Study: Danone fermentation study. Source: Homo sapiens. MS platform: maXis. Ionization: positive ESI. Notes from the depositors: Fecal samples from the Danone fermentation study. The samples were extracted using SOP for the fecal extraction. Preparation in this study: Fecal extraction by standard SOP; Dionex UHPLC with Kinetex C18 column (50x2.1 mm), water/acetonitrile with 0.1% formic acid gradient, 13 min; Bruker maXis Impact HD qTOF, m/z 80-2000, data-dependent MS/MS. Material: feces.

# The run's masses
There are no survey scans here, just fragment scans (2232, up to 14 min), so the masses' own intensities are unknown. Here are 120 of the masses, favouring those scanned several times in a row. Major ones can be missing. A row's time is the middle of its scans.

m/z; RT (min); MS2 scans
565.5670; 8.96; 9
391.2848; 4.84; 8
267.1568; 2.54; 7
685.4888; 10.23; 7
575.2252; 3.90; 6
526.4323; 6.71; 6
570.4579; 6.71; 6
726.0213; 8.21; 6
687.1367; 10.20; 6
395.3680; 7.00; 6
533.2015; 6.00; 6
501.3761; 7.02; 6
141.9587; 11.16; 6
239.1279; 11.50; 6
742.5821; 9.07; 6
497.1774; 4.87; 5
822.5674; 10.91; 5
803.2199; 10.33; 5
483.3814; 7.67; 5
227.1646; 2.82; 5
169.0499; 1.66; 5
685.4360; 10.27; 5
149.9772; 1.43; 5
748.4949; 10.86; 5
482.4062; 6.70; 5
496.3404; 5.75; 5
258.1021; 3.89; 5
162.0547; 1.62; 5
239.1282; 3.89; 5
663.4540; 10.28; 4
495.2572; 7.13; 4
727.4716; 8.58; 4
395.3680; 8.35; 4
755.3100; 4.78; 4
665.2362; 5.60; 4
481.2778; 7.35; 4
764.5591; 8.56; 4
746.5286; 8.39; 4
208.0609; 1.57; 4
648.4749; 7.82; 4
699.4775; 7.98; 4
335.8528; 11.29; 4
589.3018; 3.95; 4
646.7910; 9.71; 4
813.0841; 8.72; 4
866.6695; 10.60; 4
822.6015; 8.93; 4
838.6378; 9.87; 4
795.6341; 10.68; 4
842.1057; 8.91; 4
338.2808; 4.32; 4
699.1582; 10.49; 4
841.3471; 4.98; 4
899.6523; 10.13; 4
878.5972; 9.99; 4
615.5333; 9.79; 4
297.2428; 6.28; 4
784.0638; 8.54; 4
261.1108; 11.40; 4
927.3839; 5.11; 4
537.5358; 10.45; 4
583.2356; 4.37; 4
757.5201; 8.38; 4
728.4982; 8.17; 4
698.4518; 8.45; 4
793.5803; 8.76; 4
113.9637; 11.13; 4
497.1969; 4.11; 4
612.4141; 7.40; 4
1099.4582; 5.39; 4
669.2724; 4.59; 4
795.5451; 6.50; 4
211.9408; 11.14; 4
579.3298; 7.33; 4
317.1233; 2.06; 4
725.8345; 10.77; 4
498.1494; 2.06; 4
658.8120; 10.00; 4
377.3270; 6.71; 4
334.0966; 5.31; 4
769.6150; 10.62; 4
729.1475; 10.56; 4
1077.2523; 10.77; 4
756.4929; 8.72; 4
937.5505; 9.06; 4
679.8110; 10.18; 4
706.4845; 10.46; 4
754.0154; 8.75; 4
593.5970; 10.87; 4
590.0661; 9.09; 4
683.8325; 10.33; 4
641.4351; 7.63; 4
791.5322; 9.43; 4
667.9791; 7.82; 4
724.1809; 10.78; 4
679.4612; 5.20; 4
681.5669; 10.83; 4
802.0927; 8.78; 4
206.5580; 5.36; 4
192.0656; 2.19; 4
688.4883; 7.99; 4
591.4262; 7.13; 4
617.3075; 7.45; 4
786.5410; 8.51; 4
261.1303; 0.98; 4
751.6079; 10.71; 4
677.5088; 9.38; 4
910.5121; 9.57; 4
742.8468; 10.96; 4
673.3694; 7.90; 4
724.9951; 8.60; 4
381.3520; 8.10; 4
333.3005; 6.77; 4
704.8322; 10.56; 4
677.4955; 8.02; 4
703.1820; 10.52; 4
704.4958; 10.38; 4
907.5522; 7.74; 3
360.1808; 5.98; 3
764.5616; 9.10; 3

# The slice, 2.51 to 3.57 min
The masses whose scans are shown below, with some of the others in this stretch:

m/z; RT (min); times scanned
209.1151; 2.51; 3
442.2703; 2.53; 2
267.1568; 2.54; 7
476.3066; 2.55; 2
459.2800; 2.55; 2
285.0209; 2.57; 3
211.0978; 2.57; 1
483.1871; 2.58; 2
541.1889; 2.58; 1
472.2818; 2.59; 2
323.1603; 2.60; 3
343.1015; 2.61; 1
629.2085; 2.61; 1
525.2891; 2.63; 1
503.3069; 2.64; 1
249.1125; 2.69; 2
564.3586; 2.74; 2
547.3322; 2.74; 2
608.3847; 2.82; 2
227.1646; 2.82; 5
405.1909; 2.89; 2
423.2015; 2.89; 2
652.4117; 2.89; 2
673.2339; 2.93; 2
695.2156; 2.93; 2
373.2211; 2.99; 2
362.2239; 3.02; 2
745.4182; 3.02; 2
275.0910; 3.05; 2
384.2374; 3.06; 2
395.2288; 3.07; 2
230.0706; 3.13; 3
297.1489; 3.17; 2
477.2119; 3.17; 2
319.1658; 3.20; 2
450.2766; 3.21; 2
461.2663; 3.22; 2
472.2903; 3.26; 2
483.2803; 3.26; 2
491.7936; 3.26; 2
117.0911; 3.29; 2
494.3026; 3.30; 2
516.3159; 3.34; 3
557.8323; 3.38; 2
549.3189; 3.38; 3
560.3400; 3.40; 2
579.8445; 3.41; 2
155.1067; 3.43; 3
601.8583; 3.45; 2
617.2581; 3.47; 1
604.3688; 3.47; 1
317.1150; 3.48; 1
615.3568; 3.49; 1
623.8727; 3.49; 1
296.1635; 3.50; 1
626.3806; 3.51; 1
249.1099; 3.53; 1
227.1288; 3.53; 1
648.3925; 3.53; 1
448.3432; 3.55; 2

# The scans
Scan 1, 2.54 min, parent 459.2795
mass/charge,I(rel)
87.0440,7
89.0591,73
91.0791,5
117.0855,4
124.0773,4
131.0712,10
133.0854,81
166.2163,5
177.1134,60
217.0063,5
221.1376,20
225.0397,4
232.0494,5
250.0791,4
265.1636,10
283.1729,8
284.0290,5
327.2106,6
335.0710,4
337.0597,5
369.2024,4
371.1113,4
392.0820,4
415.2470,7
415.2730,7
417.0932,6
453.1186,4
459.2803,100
Likely decaethylene glycol, OCCOCCOCCOCCOCCOCCOCCOCCOCCOCCO (C20H42O11, [M+H]+). Class: Organooxygen compounds.
Candidates for C20H42O11 [M+H]+, with the chance of each:
- 82% decaethylene glycol, OCCOCCOCCOCCOCCOCCOCCOCCOCCOCCO
- 18% none of these
Peaks:
- 459.2803 C20H43O11+ (precursor)
- 221.1376 C10H21O5+ (*CCOCCOCCOCCOCCO)
- 133.0854 C6H13O3+ (*CCOCCOCCO)
- 131.0712 C6H11O3+
- 89.0591 C4H9O2+ (*CCOCCO)
- 87.0440 C4H7O2+

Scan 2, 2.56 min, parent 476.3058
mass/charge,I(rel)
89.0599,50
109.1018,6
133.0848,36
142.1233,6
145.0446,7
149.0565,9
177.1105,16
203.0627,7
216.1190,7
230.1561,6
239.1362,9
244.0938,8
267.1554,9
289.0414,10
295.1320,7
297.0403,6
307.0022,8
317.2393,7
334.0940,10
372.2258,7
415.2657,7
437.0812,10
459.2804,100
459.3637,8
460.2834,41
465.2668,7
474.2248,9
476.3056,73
Elutes with scan 1, and together they fit one molecule, C20H42O11, as [M+H]+ there and [M+NH4]+ here. Likely decaethylene glycol, OCCOCCOCCOCCOCCOCCOCCOCCOCCOCCO (C20H42O11, [M+NH4]+).
Candidates for C20H42O11 [M+NH4]+, with the chance of each:
- 83% decaethylene glycol, OCCOCCOCCOCCOCCOCCOCCOCCOCCOCCO
- 17% none of these
Peaks:
- 476.3056 C20H46NO11+ (precursor)
- 459.2804 C20H43O11+ loss of NH3
- 109.1018 C8H13+
- 89.0599 C4H9O2+ (*CCOCCO)

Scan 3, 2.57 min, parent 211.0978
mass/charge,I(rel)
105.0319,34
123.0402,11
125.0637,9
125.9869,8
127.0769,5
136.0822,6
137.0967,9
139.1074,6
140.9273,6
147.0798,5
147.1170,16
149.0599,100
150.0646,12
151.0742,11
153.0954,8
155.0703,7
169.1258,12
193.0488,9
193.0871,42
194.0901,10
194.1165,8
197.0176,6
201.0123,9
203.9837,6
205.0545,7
Neutral losses: H2O to 193.0871. By mass alone: 155.0703 C8H11O3+, 147.1170 C11H15+, 137.0967 C9H13O+.

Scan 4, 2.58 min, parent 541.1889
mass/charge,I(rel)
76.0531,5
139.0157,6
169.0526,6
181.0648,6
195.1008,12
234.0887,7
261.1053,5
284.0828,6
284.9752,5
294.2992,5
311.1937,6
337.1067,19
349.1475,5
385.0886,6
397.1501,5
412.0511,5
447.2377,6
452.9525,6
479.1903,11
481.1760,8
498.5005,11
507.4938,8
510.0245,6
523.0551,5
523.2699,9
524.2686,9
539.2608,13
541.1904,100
Best ion formula, uncertain: C23H34NaO13+. Another ion of the same compound would help confirm this.

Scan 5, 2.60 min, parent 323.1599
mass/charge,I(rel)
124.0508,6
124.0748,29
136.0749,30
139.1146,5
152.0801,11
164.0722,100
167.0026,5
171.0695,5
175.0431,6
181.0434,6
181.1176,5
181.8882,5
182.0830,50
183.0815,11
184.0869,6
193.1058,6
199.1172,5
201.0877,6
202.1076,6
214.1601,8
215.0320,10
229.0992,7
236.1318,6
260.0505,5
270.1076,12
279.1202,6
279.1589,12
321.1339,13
Best ion formula, uncertain: C16H23N2O5+. A better scan would help confirm this.

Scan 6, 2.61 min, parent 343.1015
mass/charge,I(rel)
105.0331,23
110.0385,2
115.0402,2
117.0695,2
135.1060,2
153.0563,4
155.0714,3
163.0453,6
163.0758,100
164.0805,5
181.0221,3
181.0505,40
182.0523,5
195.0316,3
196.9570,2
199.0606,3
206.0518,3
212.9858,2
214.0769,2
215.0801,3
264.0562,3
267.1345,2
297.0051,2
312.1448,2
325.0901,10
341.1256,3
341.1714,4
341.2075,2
C15H19O9+; most likely C15H20O10 as [M+H-H2O]+. No structure assigned. A better scan would help confirm this.
Candidates for C15H20O10 [M+H-H2O]+, with the chance of each:
- 42% COc1cc(C(=O)OCC2OC(O)C(O)C(O)C2O)cc(OC)c1O
- 8% Benzoic acid + 1O, 2MeO, O-Hex, COc1cc(C(=O)OC2OC(CO)C(O)C(O)C2O)cc(OC)c1O
- 4% COc1cc(C(=O)OC2C(O)OC(CO)C(O)C2O)cc(OC)c1O
- 3% COc1cc(C(=O)OCC(O)C(O)C(O)C(O)C=O)cc(OC)c1O (in silico)
- 43% none of these
Peaks:
- 181.0505 C9H9O4+ loss of C6H10O5
- 163.0758 C10H11O2+ loss of C5H8O7
- 105.0331 C7H5O+

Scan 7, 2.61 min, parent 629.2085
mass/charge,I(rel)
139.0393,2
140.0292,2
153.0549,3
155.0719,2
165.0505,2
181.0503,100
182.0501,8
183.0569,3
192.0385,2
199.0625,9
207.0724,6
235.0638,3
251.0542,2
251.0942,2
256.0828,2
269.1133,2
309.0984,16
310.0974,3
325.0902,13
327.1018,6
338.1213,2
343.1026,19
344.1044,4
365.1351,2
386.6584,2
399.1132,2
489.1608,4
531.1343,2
C28H37O16+; most likely C28H36O16 as [M+H]+. No structure assigned. A better scan would help confirm this.
Peaks:
- 489.1608 C21H29O13+ loss of C7H8O3
- 343.1026 C15H19O9+
- 327.1018 C22H15O3+
- 309.0984 C15H17O7+
- 181.0503 C9H9O4+

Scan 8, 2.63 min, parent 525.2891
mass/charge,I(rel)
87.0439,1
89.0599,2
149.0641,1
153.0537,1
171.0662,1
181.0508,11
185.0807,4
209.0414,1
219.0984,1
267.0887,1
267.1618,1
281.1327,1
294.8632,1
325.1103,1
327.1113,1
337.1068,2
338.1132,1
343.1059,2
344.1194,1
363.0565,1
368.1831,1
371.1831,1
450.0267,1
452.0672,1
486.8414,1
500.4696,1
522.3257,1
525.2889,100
Composition C22H46NaO12+; not identified further. Another ion of the same compound would help confirm this.

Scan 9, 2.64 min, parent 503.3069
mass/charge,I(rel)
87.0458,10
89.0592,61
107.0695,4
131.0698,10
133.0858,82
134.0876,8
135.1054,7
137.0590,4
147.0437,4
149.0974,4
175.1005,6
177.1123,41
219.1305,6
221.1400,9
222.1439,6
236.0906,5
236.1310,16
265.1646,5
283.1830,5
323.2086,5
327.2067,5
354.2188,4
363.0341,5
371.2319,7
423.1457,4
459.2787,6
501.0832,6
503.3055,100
Likely undecaethylene glycol, OCCOCCOCCOCCOCCOCCOCCOCCOCCOCCOCCO (C22H46O12, [M+H]+). Class: Organooxygen compounds. A better scan would help confirm this.
Candidates for C22H46O12 [M+H]+, with the chance of each:
- 78% undecaethylene glycol, OCCOCCOCCOCCOCCOCCOCCOCCOCCOCCOCCO
- 22% none of these
Peaks:
- 503.3055 C22H47O12+ (precursor)
- 459.2787 C20H43O11+ loss of C2H4O
- 265.1646 C12H25O6+ (*CCOCCOCCOCCOCCOCCO)
- 177.1123 C8H17O4+ (*CCOCCOCCOCCO)
- 147.0437 C9H7O2+
- 137.0590 C8H9O2+
- 133.0858 C6H13O3+ (*CCOCCOCCO)
- 131.0698 C6H11O3+
- 107.0695 C4H11O3+ (*OCCOCCO)
- 89.0592 C4H9O2+ (*CCOCCO)

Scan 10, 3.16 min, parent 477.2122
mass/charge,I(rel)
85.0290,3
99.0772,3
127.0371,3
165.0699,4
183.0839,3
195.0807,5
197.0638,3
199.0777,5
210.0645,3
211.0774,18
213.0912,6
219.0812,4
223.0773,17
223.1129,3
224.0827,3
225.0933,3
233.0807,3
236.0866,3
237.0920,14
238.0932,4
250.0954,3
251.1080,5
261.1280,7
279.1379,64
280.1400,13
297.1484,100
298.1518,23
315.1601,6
C25H33O9+; most likely C25H32O9 as [M+H]+. No structure assigned.
Peaks:
- 315.1601 C19H23O4+ loss of C6H10O5
- 297.1484 C19H21O3+ loss of C6H12O6
- 279.1379 C19H19O2+ loss of C6H14O7
- 261.1280 C19H17O+
- 237.0920 C16H13O2+
- 213.0912 C14H13O2+
- 195.0807 C14H11O+

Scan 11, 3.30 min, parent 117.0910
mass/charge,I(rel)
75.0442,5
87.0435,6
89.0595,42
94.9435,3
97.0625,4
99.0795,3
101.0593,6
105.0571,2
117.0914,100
C6H13O2+; most likely C6H12O2 as [M+H]+. No structure assigned.
Candidates for C6H12O2 [M+H]+, with the chance of each:
- 27% hexanoate, CCCCCC(=O)O
- 10% 2-Methylvaleric Acid, CCCC(C)C(=O)O
- 7% CCC(C)CC(=O)O
- 6% 2-ethylbutyric acid, CCC(CC)C(=O)O
- 6% 4-Methylvaleric acid, CC(C)CCC(=O)O
- 44% none of these
Peaks:
- 117.0914 C6H13O2+ (precursor)
- 101.0593 C5H9O2+ loss of CH4
- 89.0595 C4H9O2+ loss of C2H4
- 87.0435 C4H7O2+ loss of C2H6
- 75.0442 C3H7O2+ loss of C3H6

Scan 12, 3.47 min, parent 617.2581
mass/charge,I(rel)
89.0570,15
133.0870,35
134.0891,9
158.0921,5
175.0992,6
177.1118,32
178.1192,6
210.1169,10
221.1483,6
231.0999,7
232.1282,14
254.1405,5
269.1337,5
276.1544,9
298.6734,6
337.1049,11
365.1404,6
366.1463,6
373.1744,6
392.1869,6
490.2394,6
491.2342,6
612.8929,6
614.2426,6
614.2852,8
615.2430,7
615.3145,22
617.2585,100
Best ion formula, uncertain: C30H42NaO12+. A better scan would help confirm this.

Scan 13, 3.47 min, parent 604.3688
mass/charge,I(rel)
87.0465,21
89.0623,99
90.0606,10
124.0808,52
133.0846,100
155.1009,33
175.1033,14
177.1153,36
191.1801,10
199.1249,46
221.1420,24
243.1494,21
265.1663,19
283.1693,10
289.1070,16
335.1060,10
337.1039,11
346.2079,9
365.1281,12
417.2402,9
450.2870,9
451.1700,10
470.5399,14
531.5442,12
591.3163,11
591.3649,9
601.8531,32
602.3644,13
Composition C30H54NO11+; not identified further. A better scan would help confirm this. Some main peaks are unassigned, so the spectrum may be mixed.

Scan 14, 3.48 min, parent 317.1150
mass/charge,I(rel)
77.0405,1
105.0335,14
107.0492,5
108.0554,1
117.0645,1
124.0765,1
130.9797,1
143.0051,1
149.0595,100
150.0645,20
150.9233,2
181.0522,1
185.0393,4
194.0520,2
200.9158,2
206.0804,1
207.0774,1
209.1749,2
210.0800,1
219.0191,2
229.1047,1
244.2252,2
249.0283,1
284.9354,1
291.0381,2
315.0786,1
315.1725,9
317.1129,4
C15H22ClO5+; most likely C15H21ClO5 as [M+H]+. No structure assigned. A better scan would help confirm this.
Candidates for C15H21ClO5 [M+H]+, with the chance of each:
- 10% 2-[2-[2-(2-chloroethoxy)ethoxy]ethoxy]ethyl benzoate, O=C(OCCOCCOCCOCCCl)c1ccccc1 (in silico)
- 90% none of these
Peaks:
- 317.1129 C15H22ClO5+ (precursor)
- 149.0595 C9H9O2+ loss of C6H13ClO3
- 107.0492 C7H7O+
- 105.0335 C7H5O+

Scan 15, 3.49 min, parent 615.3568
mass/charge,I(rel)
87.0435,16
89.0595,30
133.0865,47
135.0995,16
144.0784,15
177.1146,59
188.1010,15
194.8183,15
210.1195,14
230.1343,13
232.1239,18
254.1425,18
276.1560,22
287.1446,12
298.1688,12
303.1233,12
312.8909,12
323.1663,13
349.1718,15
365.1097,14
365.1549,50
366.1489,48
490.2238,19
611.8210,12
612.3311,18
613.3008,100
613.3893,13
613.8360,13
By mass alone: 133.0865 C6H13O3+, 89.0595 C4H9O2+, 87.0435 C4H7O2+.

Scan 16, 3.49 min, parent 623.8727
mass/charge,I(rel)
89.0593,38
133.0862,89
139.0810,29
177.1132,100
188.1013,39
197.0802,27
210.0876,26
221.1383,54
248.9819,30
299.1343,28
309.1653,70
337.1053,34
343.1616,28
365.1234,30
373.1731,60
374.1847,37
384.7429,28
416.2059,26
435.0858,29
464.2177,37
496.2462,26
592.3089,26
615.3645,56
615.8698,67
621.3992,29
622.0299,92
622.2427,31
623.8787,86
By mass alone: 133.0862 C6H13O3+, 89.0593 C4H9O2+.

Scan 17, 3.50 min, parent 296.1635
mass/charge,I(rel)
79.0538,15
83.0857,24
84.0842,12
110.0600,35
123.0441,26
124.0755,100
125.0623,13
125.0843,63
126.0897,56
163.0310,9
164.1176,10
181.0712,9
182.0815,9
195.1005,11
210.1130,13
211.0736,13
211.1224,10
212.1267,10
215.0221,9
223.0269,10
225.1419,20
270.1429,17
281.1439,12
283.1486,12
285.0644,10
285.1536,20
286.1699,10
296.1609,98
By mass alone: 124.0755 C7H10NO+, 123.0441 C7H7O2+, 110.0600 C6H8NO+, 83.0857 C6H11+, 79.0538 C6H7+.

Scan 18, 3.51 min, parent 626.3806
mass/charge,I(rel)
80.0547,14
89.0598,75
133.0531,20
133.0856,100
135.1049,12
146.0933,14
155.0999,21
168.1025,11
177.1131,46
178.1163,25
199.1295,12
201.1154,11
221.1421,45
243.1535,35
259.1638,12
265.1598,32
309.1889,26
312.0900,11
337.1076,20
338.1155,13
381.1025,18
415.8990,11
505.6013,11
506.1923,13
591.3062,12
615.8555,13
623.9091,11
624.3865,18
By mass alone: 168.1025 C9H14NO2+, 89.0598 C4H9O2+.

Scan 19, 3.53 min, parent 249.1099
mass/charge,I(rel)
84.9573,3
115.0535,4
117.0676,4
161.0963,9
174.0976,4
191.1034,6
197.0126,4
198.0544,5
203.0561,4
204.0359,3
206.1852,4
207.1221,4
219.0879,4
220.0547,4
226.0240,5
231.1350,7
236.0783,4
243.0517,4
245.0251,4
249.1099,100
Best ion formula, uncertain: C12H18NaO4+.

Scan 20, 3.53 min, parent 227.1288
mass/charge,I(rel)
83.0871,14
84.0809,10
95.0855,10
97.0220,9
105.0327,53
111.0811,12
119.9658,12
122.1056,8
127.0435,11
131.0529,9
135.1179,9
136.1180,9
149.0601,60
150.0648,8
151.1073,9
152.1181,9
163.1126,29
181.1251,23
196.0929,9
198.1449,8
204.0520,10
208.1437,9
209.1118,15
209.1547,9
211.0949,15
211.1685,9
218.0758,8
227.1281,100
Neutral losses: CH2O2 + H2O to 163.1126, C5H8O4 to 95.0855. By mass alone: 151.1073 C5H15N2O3+, 111.0811 C7H11O+, 95.0855 C7H11+, 84.0809 C5H10N+.

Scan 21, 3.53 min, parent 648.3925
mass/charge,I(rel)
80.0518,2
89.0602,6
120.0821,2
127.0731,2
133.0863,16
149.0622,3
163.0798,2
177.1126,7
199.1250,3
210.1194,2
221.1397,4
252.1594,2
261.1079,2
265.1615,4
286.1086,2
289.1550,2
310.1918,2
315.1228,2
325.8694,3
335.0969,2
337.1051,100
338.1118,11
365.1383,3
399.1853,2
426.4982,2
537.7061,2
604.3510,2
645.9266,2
By mass alone: 133.0863 C6H13O3+, 89.0602 C4H9O2+.

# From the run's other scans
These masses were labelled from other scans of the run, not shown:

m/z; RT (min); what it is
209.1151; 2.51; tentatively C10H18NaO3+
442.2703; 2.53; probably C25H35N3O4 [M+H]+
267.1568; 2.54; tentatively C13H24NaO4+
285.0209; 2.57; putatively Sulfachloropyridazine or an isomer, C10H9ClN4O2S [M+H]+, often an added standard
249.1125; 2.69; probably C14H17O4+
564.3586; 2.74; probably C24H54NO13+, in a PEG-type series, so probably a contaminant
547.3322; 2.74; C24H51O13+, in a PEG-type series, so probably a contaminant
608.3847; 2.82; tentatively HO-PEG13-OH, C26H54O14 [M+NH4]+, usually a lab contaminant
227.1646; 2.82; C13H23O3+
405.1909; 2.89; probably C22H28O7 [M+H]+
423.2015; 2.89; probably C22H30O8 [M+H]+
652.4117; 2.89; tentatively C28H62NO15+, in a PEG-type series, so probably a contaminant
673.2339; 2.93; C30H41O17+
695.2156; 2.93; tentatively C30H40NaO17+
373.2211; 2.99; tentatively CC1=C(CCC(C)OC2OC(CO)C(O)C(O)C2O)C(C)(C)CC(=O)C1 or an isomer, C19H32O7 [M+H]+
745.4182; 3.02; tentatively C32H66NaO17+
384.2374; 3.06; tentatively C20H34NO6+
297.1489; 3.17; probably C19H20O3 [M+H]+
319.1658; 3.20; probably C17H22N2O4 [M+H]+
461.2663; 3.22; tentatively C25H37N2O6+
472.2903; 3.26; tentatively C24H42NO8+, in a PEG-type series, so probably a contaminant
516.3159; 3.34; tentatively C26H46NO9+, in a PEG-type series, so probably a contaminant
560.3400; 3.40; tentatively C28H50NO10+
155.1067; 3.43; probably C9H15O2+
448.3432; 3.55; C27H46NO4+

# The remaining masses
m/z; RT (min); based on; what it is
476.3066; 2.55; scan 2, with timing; probably [M+NH4]+ of the molecule that gives 459.2800 (likely decaethylene glycol), usually a lab contaminant
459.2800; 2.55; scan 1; likely decaethylene glycol, C20H42O11 [M+H]+, usually a lab contaminant
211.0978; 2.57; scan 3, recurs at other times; unlabelled (perhaps background, or a peak's tail)
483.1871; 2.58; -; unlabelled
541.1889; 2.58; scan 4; tentatively C23H34NaO13+
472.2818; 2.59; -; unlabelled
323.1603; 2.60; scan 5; tentatively C16H23N2O5+
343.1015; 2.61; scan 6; probably C15H20O10 [M+H-H2O]+
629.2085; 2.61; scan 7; probably C28H36O16 [M+H]+
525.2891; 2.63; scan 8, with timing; probably [M+Na]+ of the molecule that gives 503.3069 (likely undecaethylene glycol), usually a lab contaminant
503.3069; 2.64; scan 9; likely undecaethylene glycol, C22H46O12 [M+H]+, usually a lab contaminant
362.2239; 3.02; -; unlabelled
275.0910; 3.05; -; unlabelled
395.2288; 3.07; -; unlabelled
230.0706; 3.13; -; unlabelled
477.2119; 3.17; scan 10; probably C25H32O9 [M+H]+
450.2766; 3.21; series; probably a PEG-type polymer or detergent, one of a series with steps of C2H4O
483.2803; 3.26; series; probably a PEG-type polymer or detergent, one of a series with steps of C2H4O
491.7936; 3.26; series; probably a PEG-type polymer or detergent, one of a series with steps of C2H4O
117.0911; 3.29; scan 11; probably C6H12O2 [M+H]+
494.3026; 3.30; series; probably a PEG-type polymer or detergent, one of a series with steps of C2H4O
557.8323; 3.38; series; probably a PEG-type polymer or detergent, one of a series with steps of C2H4O
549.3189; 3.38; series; probably a PEG-type polymer or detergent, one of a series with steps of C2H4O
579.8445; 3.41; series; probably a PEG-type polymer or detergent, one of a series with steps of C2H4O
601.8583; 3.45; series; probably a PEG-type polymer or detergent, one of a series with steps of C2H4O
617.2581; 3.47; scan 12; tentatively C30H42NaO12+
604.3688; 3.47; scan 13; probably C30H54NO11+ (the spectrum may be mixed)
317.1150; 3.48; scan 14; probably C15H21ClO5 [M+H]+
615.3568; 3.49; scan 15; unlabelled
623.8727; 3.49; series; probably a PEG-type polymer or detergent, one of a series with steps of C2H4O
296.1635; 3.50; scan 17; unlabelled
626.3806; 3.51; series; probably a PEG-type polymer or detergent, one of a series with steps of C2H4O
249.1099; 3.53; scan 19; tentatively C12H18NaO4+
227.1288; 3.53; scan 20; unlabelled
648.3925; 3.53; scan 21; unlabelled

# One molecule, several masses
- At 2.55 min, 2 masses probably come from one molecule, likely decaethylene glycol (C20H42O11), usually a lab contaminant: 459.2800 [M+H]+ and 476.3066 [M+NH4]+.
- At 2.64 min, 2 masses probably come from one molecule, likely undecaethylene glycol (C22H46O12), usually a lab contaminant: 503.3069 [M+H]+ and 525.2891 [M+Na]+.